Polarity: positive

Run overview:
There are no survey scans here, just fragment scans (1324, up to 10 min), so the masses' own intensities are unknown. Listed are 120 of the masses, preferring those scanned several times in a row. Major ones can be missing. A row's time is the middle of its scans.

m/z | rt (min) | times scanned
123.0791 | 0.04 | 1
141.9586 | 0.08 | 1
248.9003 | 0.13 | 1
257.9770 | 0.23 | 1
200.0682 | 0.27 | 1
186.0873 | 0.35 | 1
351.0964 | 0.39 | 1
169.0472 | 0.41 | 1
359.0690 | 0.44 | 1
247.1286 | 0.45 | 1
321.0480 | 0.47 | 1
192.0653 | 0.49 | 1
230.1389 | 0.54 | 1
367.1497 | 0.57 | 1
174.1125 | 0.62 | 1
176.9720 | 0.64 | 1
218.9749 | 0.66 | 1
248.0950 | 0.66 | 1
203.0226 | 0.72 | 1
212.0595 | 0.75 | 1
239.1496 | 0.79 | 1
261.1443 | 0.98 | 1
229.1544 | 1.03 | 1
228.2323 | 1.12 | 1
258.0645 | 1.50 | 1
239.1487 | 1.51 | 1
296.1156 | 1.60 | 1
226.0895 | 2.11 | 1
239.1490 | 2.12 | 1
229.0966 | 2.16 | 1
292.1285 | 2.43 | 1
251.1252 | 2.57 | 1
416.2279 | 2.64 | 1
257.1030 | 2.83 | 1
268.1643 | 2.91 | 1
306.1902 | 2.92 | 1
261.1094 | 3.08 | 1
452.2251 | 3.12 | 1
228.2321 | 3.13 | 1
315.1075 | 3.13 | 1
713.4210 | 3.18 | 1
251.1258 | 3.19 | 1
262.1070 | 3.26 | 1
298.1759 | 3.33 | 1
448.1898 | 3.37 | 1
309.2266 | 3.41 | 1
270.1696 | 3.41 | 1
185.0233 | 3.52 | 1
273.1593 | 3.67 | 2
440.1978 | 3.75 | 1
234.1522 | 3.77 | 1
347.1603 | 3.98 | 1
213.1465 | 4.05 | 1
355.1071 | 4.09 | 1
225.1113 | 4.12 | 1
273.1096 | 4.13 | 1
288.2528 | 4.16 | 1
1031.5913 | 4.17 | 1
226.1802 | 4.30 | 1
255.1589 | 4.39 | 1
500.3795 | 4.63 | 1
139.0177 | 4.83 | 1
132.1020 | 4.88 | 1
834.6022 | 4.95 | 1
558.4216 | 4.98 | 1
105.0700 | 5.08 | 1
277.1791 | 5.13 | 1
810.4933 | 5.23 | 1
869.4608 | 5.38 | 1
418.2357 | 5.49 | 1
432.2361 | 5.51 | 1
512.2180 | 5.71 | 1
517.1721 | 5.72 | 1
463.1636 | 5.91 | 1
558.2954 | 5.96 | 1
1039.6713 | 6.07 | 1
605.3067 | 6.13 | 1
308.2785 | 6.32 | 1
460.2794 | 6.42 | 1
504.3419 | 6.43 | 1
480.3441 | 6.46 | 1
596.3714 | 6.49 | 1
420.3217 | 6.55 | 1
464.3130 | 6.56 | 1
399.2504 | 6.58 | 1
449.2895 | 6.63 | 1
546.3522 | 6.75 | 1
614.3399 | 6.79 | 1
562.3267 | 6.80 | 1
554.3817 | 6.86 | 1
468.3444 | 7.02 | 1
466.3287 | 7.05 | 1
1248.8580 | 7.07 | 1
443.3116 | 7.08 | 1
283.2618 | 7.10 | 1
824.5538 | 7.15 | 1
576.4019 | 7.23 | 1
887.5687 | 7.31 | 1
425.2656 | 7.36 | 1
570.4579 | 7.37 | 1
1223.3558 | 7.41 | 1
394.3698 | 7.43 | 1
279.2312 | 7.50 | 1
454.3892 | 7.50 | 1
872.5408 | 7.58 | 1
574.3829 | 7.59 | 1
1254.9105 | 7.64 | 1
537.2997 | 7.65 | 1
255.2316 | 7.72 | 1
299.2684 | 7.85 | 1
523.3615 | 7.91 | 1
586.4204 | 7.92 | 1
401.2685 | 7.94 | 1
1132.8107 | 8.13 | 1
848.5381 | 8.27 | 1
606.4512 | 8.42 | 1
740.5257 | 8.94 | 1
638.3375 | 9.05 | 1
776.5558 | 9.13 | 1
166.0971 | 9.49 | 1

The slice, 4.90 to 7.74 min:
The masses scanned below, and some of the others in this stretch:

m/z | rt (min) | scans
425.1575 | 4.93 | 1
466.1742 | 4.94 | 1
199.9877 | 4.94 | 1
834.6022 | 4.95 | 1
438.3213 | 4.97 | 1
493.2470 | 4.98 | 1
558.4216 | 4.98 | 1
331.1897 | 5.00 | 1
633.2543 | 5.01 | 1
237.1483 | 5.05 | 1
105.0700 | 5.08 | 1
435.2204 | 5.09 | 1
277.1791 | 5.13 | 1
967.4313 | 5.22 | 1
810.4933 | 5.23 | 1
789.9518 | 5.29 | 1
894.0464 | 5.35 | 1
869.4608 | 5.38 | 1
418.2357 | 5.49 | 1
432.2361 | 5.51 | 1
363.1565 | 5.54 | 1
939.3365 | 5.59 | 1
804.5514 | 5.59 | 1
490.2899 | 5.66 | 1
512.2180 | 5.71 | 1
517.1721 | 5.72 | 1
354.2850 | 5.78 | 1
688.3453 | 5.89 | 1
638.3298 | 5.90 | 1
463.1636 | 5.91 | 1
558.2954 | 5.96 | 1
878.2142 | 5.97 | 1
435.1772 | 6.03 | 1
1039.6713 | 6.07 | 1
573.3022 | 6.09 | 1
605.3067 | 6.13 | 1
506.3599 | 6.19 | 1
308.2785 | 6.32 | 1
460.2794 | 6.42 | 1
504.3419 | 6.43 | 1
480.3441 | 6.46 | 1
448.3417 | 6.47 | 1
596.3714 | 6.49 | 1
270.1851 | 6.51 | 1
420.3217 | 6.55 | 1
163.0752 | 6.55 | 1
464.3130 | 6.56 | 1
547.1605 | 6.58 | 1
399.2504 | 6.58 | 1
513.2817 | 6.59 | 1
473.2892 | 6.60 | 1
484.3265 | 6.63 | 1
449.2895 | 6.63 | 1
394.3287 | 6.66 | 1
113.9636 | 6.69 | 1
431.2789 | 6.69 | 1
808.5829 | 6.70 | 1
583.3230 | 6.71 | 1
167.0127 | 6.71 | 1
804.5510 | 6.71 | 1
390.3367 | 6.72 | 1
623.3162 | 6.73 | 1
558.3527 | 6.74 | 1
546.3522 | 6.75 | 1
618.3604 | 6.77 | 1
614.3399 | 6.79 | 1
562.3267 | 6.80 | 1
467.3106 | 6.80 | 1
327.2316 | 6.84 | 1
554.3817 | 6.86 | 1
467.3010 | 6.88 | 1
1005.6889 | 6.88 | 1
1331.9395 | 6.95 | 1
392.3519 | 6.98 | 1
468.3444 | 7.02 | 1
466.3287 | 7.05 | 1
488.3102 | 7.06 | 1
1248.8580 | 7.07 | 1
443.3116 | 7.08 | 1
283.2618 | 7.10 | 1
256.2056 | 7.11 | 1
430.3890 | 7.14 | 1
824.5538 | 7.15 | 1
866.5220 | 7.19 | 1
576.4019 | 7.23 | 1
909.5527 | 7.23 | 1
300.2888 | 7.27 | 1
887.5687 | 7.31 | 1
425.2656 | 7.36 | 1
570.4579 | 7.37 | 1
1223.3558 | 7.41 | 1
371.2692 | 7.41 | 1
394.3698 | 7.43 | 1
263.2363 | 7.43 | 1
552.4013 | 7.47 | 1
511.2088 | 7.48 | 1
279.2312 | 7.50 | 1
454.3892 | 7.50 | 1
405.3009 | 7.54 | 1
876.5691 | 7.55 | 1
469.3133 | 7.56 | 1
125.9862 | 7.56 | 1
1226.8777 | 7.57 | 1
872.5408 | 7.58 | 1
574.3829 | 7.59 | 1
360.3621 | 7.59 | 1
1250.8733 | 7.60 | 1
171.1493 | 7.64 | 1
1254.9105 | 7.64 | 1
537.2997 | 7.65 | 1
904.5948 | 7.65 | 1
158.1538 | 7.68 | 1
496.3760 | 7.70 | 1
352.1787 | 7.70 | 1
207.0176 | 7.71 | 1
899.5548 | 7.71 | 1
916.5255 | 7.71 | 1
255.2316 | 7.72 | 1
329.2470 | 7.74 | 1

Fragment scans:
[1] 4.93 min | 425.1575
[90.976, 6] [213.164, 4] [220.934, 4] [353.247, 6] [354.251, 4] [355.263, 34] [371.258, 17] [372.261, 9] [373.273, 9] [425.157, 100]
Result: Best ion formula, uncertain: C22H26NaO7+. This ion alone may not settle the call.

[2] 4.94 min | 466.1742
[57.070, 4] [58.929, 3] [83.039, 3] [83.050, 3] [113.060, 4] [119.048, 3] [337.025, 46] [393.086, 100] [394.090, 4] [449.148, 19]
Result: Tentative formulas, best first: C28H24N3O4+, score 0.37. Neutral losses: NH3 to 449.148.

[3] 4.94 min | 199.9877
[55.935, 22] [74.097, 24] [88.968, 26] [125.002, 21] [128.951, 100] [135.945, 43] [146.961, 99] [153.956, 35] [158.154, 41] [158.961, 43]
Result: Likely inorganic or metal-containing ion.

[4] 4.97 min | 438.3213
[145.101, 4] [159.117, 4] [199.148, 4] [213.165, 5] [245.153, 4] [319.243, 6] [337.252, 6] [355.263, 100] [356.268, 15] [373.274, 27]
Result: Best ion formula, uncertain: C25H44NO5+.
Peak assignments:
- 373.274 C24H37O3+
- 355.263 C24H35O2+
- 337.252 C24H33O+
- 319.243 C24H31+
- 213.165 C16H21+
- 159.117 C12H15+
- 145.101 C11H13+

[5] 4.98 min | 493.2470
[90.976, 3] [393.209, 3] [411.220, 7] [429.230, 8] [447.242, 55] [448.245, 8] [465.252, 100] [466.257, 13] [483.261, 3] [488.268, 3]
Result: Tentative formulas, best first: C32H33N2O3+, score 0.35. Neutral losses: CO to 465.252, CH2O2 to 447.242.

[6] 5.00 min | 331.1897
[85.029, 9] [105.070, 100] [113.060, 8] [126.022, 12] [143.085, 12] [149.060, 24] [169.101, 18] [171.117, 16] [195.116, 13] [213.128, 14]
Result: Best ion formula, uncertain: C20H27O4+. This scan alone may not settle the call.
Peak assignments:
- 213.128 C15H17O+ loss of C5H10O3
- 195.116 C15H15+ loss of C5H12O4
- 171.117 C13H15+ loss of C7H12O4
- 169.101 C13H13+ loss of C7H14O4
- 149.060 C9H9O2+ loss of C11H18O2
- 143.085 C11H11+ loss of C9H16O4
- 113.060 C6H9O2+
- 105.070 C8H9+
- 85.029 C4H5O2+

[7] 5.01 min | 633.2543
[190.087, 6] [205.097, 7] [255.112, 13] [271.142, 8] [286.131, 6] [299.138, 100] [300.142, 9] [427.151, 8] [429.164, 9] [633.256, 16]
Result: Best ion formula, uncertain: C33H37N4O9+.
Peak assignments:
- 633.256 C33H37N4O9+ (precursor)
- 429.164 C22H25N2O7+
- 427.151 C22H23N2O7+
- 299.138 C17H19N2O3+
- 255.112 C15H15N2O2+
- 205.097 C11H13N2O2+
- 190.087 C11H12NO2+

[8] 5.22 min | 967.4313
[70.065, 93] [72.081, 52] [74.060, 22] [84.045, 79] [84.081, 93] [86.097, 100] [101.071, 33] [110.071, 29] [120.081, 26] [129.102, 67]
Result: Fragments with one fitting formula: 129.102 C6H13N2O+, 120.081 C8H10N+, 110.071 C5H8N3+, 101.071 C4H9N2O+, 86.097 C5H12N+, 84.081 C5H10N+, 84.045 C4H6NO+, 74.060 C3H8NO+, 72.081 C4H10N+, 70.065 C4H8N+. Commonly read as 120.081 (phenylalanine immonium), 110.071 (histidine immonium), 86.097 (leucine or isoleucine immonium), though other structures fit.

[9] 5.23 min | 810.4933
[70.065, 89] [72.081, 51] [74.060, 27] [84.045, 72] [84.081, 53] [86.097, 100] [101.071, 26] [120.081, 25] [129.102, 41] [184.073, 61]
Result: Fragments with one fitting formula: 129.102 C6H13N2O+, 120.081 C8H10N+, 101.071 C4H9N2O+, 86.097 C5H12N+, 84.081 C5H10N+, 84.045 C4H6NO+, 74.060 C3H8NO+, 72.081 C4H10N+, 70.065 C4H8N+. Commonly read as 120.081 (phenylalanine immonium), 84.081 (lysine or pipecolate immonium), 84.045 (glutamate or glutamine fragment), though other structures fit.

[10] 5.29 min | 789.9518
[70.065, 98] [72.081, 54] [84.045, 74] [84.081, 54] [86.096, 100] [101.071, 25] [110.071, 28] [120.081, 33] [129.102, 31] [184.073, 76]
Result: Fragments with one fitting formula: 129.102 C6H13N2O+, 120.081 C8H10N+, 110.071 C5H8N3+, 101.071 C4H9N2O+, 86.096 C5H12N+, 84.081 C5H10N+, 84.045 C4H6NO+, 72.081 C4H10N+, 70.065 C4H8N+. Commonly read as 120.081 (phenylalanine immonium), 110.071 (histidine immonium), 84.081 (lysine or pipecolate immonium), though other structures fit.

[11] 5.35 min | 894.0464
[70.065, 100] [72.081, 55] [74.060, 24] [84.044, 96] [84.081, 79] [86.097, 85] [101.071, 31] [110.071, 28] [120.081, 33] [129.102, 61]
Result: Fragments with one fitting formula: 129.102 C6H13N2O+, 120.081 C8H10N+, 110.071 C5H8N3+, 101.071 C4H9N2O+, 86.097 C5H12N+, 84.081 C5H10N+, 84.044 C4H6NO+, 74.060 C3H8NO+, 72.081 C4H10N+, 70.065 C4H8N+. Commonly read as 120.081 (phenylalanine immonium), 110.071 (histidine immonium), 86.097 (leucine or isoleucine immonium), though other structures fit.

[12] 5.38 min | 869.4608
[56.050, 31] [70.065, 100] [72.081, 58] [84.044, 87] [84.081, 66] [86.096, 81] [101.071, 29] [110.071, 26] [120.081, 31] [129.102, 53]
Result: Fragments with one fitting formula: 129.102 C6H13N2O+, 120.081 C8H10N+, 110.071 C5H8N3+, 101.071 C4H9N2O+, 86.096 C5H12N+, 84.081 C5H10N+, 84.044 C4H6NO+, 72.081 C4H10N+, 70.065 C4H8N+, 56.050 C3H6N+. Commonly read as 120.081 (phenylalanine immonium), 110.071 (histidine immonium), 86.096 (leucine or isoleucine immonium), though other structures fit.

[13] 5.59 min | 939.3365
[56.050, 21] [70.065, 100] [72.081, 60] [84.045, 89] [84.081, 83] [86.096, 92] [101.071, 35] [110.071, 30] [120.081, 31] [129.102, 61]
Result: Fragments with one fitting formula: 129.102 C6H13N2O+, 120.081 C8H10N+, 110.071 C5H8N3+, 101.071 C4H9N2O+, 86.096 C5H12N+, 84.081 C5H10N+, 84.045 C4H6NO+, 72.081 C4H10N+, 70.065 C4H8N+, 56.050 C3H6N+. Commonly read as 120.081 (phenylalanine immonium), 110.071 (histidine immonium), 86.096 (leucine or isoleucine immonium), though other structures fit.

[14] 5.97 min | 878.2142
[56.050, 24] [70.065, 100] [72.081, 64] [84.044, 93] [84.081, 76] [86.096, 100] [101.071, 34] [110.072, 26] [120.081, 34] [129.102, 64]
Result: Fragments with one fitting formula: 129.102 C6H13N2O+, 120.081 C8H10N+, 101.071 C4H9N2O+, 86.096 C5H12N+, 84.081 C5H10N+, 84.044 C4H6NO+, 72.081 C4H10N+, 70.065 C4H8N+, 56.050 C3H6N+. Commonly read as 120.081 (phenylalanine immonium), 84.081 (lysine or pipecolate immonium), 84.044 (glutamate or glutamine fragment), though other structures fit.

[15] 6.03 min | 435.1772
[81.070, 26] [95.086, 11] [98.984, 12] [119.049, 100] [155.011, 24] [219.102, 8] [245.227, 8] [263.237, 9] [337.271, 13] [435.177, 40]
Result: Tentative formulas, best first: C19H32O9P+, score 0.54. Top candidate: [M+H]+ of C19H31O9P. Assuming C19H32O9P+: fragments: 245.227 C18H29+, 219.102 C13H15O3+, 155.011 C3H8O5P+, 119.049 C8H7O+, 98.984 H4O4P+, 95.086 C7H11+, 81.070 C6H9+.

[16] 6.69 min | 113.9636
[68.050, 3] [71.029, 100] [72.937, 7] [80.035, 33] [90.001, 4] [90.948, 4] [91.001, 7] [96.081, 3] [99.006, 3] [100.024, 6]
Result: Reads as iron adduct ion (FeC2H4NO+). This scan alone may not settle the call.

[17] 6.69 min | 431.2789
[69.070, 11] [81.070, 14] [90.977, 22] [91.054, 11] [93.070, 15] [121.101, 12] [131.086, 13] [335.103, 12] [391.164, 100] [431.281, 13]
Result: Composition C26H39O5+; not identified further. This scan alone may not settle the call. Some main peaks are unassigned, so the spectrum may be mixed.

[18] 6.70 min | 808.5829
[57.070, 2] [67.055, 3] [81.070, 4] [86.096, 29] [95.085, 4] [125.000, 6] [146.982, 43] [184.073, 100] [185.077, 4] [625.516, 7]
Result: Best ion formula, uncertain: C44H84NNaO8P+.
Peak assignments:
- 146.982 C2H5NaO4P+
- 95.085 C7H11+
- 86.096 C5H12N+

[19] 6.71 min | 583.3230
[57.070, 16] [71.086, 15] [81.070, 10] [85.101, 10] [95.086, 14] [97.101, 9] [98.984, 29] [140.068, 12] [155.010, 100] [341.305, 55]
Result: Likely the lipid LPI 18:0 (C27H53O12P, [M+H-H2O]+).
Peak assignments:
- 341.305 C21H41O3+
- 155.010 C3H8O5P+
- 98.984 H4O4P+
- 97.101 C7H13+
- 95.086 C7H11+
- 85.101 C6H13+
- 81.070 C6H9+
- 71.086 C5H11+
- 57.070 C4H9+

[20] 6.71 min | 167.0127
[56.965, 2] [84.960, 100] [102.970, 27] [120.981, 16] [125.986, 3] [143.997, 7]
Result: Likely inorganic or metal-containing ion.

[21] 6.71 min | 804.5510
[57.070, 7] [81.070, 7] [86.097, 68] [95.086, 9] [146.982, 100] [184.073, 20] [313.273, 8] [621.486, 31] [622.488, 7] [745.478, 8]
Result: Tentatively the lipid PC 36:4 (C44H80NO8P, [M+Na]+).
Peak assignments:
- 745.478 C41H71NaO8P+ loss of C3H9N
- 313.273 C19H37O3+
- 146.982 C2H5NaO4P+
- 95.086 C7H11+
- 86.097 C5H12N+
- 81.070 C6H9+
- 57.070 C4H9+

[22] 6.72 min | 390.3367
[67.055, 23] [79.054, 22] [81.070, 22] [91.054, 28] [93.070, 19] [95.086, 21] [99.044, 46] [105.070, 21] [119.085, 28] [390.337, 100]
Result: Likely the lipid FA 20:4 ester of choline (C25H44NO2, [M]+).
Peak assignments:
- 390.337 C25H44NO2+ (precursor)
- 119.085 C9H11+
- 105.070 C8H9+
- 99.044 C5H7O2+
- 95.086 C7H11+
- 93.070 C7H9+
- 91.054 C7H7+
- 81.070 C6H9+
- 79.054 C6H7+
- 67.055 C5H7+

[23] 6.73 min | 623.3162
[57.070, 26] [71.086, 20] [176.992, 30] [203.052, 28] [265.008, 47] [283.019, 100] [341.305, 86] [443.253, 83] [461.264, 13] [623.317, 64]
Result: Likely the lipid LPI 18:0 (C27H53O12P, [M+Na]+).
Peak assignments:
- 623.317 C27H53NaO12P+ (precursor)
- 461.264 C21H43NaO7P+ loss of C6H10O5
- 443.253 C21H41NaO6P+ loss of C6H12O6
- 341.305 C21H41O3+
- 283.019 C6H13NaO9P+
- 265.008 C6H11NaO8P+
- 203.052 C6H12NaO6+
- 176.992 C3H7NaO5P+
- 71.086 C5H11+
- 57.070 C4H9+

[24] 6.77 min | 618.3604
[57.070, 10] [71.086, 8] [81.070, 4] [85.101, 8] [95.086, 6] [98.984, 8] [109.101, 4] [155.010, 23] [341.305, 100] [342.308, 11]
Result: Comes out with scan 19, and together they fit one molecule, C27H53O12P, as [M+H-H2O]+ there and [M+NH4]+ here. Likely the lipid LPI 18:0 (C27H53O12P, [M+NH4]+).
Peak assignments:
- 341.305 C21H41O3+
- 155.010 C3H8O5P+
- 98.984 H4O4P+
- 95.086 C7H11+
- 85.101 C6H13+
- 81.070 C6H9+
- 71.086 C5H11+
- 57.070 C4H9+

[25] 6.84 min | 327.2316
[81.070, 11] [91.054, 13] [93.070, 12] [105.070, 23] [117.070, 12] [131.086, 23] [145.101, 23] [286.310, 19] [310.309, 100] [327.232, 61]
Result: Composition C22H31O2+; not identified further.
Peak assignments:
- 327.232 C22H31O2+ (precursor)
- 145.101 C11H13+ loss of C11H18O2
- 131.086 C10H11+ loss of C12H20O2
- 117.070 C9H9+
- 105.070 C8H9+
- 93.070 C7H9+
- 91.054 C7H7+
- 81.070 C6H9+

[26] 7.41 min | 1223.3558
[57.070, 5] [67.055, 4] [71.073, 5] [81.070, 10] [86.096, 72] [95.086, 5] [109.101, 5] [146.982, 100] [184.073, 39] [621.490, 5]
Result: Fragments with one fitting formula: 109.101 C8H13+, 86.096 C5H12N+, 81.070 C6H9+, 57.070 C4H9+.

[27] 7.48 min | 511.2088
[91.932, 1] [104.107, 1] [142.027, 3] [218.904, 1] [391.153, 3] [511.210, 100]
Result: Best ion formula, uncertain: C30H32NaO6+.
Peak assignments:
- 511.210 C30H32NaO6+ (precursor)
- 142.027 C6H6O4+•

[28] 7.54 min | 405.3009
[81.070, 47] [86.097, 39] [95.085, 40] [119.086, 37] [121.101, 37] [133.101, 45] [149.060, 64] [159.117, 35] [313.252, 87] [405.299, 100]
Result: Fragments with one fitting formula: 159.117 C12H15+, 133.101 C10H13+, 121.101 C9H13+, 119.086 C9H11+, 95.085 C7H11+, 86.097 C5H12N+, 81.070 C6H9+.

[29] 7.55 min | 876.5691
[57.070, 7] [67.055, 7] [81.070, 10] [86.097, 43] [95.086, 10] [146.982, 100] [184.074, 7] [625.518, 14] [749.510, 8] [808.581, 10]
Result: Fragments with one fitting formula: 95.086 C7H11+, 86.097 C5H12N+, 81.070 C6H9+, 67.055 C5H7+, 57.070 C4H9+.

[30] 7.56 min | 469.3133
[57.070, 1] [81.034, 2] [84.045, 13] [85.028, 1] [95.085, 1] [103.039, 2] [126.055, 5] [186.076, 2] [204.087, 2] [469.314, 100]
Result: Composition C24H46NaO7+; not identified further. This ion alone may not settle the call.

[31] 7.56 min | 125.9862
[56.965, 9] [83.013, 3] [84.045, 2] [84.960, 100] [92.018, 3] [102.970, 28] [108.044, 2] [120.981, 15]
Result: Reads as calcium adduct ion (CaC3H4NO2+).

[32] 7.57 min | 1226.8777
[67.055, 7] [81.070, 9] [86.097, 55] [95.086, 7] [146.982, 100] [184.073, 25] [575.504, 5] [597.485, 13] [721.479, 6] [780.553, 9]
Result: Fragments with one fitting formula: 95.086 C7H11+, 86.097 C5H12N+, 81.070 C6H9+, 67.055 C5H7+.

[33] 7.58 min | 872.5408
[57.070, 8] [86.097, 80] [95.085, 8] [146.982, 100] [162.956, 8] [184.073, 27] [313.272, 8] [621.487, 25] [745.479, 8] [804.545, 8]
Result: Fragments with one fitting formula: 95.085 C7H11+, 86.097 C5H12N+, 57.070 C4H9+.

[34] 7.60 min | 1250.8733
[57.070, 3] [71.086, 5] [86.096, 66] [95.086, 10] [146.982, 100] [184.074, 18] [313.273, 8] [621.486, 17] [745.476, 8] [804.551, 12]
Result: Fragments with one fitting formula: 95.086 C7H11+, 86.096 C5H12N+.

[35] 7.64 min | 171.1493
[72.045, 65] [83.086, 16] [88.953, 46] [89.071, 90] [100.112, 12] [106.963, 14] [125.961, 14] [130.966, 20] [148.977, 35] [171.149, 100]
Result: Ion C9H19N2O+, likely [M+H]+ of C9H18N2O; structure open.
Candidates for C9H18N2O [M+H]+, with the chance of each:
- 3-Cyclohexyl-1,1-dimethylurea, CN(C)C(=O)NC1CCCCC1: 0.32
- 1-Cyclohexyl-3-ethylurea, CCNC(=O)NC1CCCCC1: 0.04
- something else: 0.64
Peak assignments:
- 171.149 C9H19N2O+ (precursor)
- 100.112 C6H14N+ loss of C3H5NO
- 89.071 C3H9N2O+ loss of C6H10
- 83.086 C6H11+ loss of C3H8N2O
- 72.045 C3H6NO+ loss of C6H13N

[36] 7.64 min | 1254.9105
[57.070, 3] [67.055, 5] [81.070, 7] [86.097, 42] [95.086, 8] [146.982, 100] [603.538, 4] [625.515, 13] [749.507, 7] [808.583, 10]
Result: Fragments with one fitting formula: 95.086 C7H11+, 86.097 C5H12N+, 81.070 C6H9+.

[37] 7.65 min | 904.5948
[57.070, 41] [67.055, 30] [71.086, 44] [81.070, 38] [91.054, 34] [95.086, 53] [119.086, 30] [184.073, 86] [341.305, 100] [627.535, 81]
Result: Best ion formula, uncertain: C47H87NO13P+.
Peak assignments:
- 627.535 C41H71O4+
- 341.305 C21H41O3+
- 184.073 C5H15NO4P+
- 119.086 C9H11+
- 95.086 C7H11+
- 91.054 C7H7+
- 81.070 C6H9+
- 71.086 C5H11+
- 67.055 C5H7+
- 57.070 C4H9+

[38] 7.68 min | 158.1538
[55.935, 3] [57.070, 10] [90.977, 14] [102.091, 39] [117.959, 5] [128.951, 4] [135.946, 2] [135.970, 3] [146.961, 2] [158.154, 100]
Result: Ion C9H20NO+, likely [M+H]+ of C9H19NO; structure open.
Peak assignments:
- 158.154 C9H20NO+ (precursor)
- 102.091 C5H12NO+ loss of C4H8
- 57.070 C4H9+ loss of C5H11NO

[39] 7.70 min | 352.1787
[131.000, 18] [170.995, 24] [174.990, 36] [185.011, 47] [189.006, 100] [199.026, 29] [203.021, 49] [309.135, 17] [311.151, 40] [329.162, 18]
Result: Likely metal adduct ion.

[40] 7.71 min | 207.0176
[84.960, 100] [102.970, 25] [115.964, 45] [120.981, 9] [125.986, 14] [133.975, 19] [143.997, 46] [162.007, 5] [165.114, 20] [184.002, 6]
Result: Likely inorganic or metal-containing ion.

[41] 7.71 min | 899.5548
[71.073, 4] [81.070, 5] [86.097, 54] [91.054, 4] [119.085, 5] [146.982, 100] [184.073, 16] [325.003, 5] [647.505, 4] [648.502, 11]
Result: Fragments with one fitting formula: 86.097 C5H12N+, 81.070 C6H9+.

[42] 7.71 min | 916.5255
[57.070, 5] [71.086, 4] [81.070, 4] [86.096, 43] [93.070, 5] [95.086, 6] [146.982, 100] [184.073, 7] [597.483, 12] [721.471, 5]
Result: Fragments with one fitting formula: 95.086 C7H11+, 86.096 C5H12N+.

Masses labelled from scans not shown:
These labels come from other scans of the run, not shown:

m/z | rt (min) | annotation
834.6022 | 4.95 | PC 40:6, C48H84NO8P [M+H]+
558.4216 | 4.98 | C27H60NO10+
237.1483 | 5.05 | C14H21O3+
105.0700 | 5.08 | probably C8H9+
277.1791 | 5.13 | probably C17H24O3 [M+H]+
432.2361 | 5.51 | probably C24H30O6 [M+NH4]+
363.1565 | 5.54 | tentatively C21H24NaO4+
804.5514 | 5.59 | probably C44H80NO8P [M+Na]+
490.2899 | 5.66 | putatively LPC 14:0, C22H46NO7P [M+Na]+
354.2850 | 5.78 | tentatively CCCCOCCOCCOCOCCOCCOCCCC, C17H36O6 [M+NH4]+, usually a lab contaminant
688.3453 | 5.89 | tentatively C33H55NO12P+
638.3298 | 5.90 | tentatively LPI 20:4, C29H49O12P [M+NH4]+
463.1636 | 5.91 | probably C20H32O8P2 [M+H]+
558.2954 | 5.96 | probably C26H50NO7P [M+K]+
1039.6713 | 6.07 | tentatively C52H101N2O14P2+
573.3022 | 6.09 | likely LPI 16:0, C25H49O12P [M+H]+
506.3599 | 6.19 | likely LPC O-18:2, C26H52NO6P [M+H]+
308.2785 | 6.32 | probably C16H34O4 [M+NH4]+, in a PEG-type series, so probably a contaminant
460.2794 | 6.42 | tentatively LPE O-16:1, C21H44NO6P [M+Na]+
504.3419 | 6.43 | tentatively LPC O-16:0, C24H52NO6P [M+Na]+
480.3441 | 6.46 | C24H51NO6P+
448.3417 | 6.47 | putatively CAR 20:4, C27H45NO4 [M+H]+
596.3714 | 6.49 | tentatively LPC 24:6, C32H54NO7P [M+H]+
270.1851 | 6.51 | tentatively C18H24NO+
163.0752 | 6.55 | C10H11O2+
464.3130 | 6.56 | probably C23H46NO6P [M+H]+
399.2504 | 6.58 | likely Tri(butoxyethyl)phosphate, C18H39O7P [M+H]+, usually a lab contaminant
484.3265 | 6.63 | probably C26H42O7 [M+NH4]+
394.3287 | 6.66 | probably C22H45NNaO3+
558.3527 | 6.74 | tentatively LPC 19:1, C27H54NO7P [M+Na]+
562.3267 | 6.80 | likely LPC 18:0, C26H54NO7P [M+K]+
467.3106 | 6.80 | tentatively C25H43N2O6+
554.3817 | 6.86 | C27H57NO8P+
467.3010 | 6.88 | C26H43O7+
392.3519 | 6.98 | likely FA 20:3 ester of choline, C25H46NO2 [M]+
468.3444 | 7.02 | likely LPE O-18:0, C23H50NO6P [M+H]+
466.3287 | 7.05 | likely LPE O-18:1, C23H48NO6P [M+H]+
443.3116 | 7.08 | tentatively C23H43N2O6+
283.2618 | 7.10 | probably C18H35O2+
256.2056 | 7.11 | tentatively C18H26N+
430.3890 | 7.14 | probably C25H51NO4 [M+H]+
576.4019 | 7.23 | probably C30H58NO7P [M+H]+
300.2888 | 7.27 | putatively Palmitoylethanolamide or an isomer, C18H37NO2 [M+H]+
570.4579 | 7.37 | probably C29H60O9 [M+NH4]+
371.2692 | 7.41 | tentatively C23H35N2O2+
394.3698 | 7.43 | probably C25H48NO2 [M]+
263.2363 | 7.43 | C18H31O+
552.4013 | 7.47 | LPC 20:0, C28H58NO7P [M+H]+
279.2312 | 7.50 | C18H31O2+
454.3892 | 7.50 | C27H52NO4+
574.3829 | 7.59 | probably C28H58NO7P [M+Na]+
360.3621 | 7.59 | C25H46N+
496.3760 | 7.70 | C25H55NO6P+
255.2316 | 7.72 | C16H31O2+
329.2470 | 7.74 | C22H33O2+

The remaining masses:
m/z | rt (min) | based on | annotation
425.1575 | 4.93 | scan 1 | tentatively C22H26NaO7+
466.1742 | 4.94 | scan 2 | unlabelled
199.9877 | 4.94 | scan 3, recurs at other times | probably an inorganic or metal-containing ion (perhaps background, or a peak's tail)
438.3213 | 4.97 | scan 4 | tentatively C25H44NO5+
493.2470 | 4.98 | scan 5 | unlabelled
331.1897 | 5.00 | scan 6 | tentatively C20H27O4+
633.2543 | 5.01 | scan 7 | tentatively C33H37N4O9+
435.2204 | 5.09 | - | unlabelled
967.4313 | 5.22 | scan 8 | unlabelled
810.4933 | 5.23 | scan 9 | unlabelled
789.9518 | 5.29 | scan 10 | unlabelled
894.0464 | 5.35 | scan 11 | unlabelled
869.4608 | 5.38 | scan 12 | unlabelled
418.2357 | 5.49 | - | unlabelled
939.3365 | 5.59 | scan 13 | unlabelled
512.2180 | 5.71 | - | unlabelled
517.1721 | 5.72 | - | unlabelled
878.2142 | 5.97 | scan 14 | unlabelled
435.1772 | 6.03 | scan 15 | unlabelled
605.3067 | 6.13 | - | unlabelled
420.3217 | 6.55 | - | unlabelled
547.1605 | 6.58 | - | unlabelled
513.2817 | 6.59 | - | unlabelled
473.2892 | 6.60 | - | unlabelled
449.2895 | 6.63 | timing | probably [M+H-H2O]+ of the molecule that gives 484.3265 (C26H42O7)
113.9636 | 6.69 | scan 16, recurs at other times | probably an iron adduct ion (perhaps background, or a peak's tail)
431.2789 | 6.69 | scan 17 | probably C26H39O5+ (the spectrum may be mixed)
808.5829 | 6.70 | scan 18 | tentatively C44H84NNaO8P+
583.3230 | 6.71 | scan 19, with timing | probably [M+H-H2O]+ of the molecule that gives 618.3604 (likely LPI 18:0)
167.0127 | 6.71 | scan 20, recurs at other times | probably an inorganic or metal-containing ion (perhaps background, or a peak's tail)
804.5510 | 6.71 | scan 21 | tentatively PC 36:4, C44H80NO8P [M+Na]+
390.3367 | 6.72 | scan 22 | likely FA 20:4 ester of choline, C25H44NO2 [M]+
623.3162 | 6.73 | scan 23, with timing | probably [M+Na]+ of the molecule that gives 618.3604 (likely LPI 18:0)
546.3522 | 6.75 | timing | probably [M+Na]+ of the molecule that gives 562.3267 (likely LPC 18:0)
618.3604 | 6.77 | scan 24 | likely LPI 18:0, C27H53O12P [M+NH4]+
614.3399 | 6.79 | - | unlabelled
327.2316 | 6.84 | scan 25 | C22H31O2+
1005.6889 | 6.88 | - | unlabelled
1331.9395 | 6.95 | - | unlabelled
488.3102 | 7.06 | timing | probably [M+Na]+ of the molecule that gives 466.3287 (likely LPE O-18:1)
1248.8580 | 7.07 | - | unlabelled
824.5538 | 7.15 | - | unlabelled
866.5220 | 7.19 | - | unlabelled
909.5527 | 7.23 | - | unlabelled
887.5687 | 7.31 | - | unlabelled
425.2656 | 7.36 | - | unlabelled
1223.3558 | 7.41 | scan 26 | unlabelled
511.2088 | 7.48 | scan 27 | tentatively C30H32NaO6+
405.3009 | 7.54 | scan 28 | unlabelled
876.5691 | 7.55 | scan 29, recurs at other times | unlabelled (perhaps background, or a peak's tail)
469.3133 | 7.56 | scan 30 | probably C24H46NaO7+
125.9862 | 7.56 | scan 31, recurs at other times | probably a calcium adduct ion (perhaps background, or a peak's tail)
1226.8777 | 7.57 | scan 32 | unlabelled
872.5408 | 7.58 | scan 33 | unlabelled
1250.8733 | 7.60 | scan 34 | unlabelled
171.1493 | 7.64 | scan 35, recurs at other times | probably C9H18N2O [M+H]+ (perhaps background, or a peak's tail)
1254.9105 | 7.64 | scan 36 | unlabelled
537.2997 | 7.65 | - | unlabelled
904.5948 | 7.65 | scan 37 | tentatively C47H87NO13P+
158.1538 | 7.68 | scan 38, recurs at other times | probably C9H19NO [M+H]+ (perhaps background, or a peak's tail)
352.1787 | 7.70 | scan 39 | probably a metal adduct ion
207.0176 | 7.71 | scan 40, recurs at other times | probably an inorganic or metal-containing ion (perhaps background, or a peak's tail)
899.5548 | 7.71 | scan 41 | unlabelled
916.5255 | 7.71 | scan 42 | unlabelled

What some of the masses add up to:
- At 6.63 min, 2 masses probably come from one molecule, C26H42O7: 484.3265 [M+NH4]+ and 449.2895 [M+H-H2O]+.
- At 6.77 min, 3 masses probably come from one molecule, likely LPI 18:0 (C27H53O12P): 618.3604 [M+NH4]+, 623.3162 [M+Na]+ and 583.3230 [M+H-H2O]+.
- At 6.80 min, 2 masses probably come from one molecule, likely LPC 18:0 (C26H54NO7P): 562.3267 [M+K]+ and 546.3522 [M+Na]+.
- At 7.05 min, 2 masses probably come from one molecule, likely LPE O-18:1 (C23H48NO6P): 466.3287 [M+H]+ and 488.3102 [M+Na]+.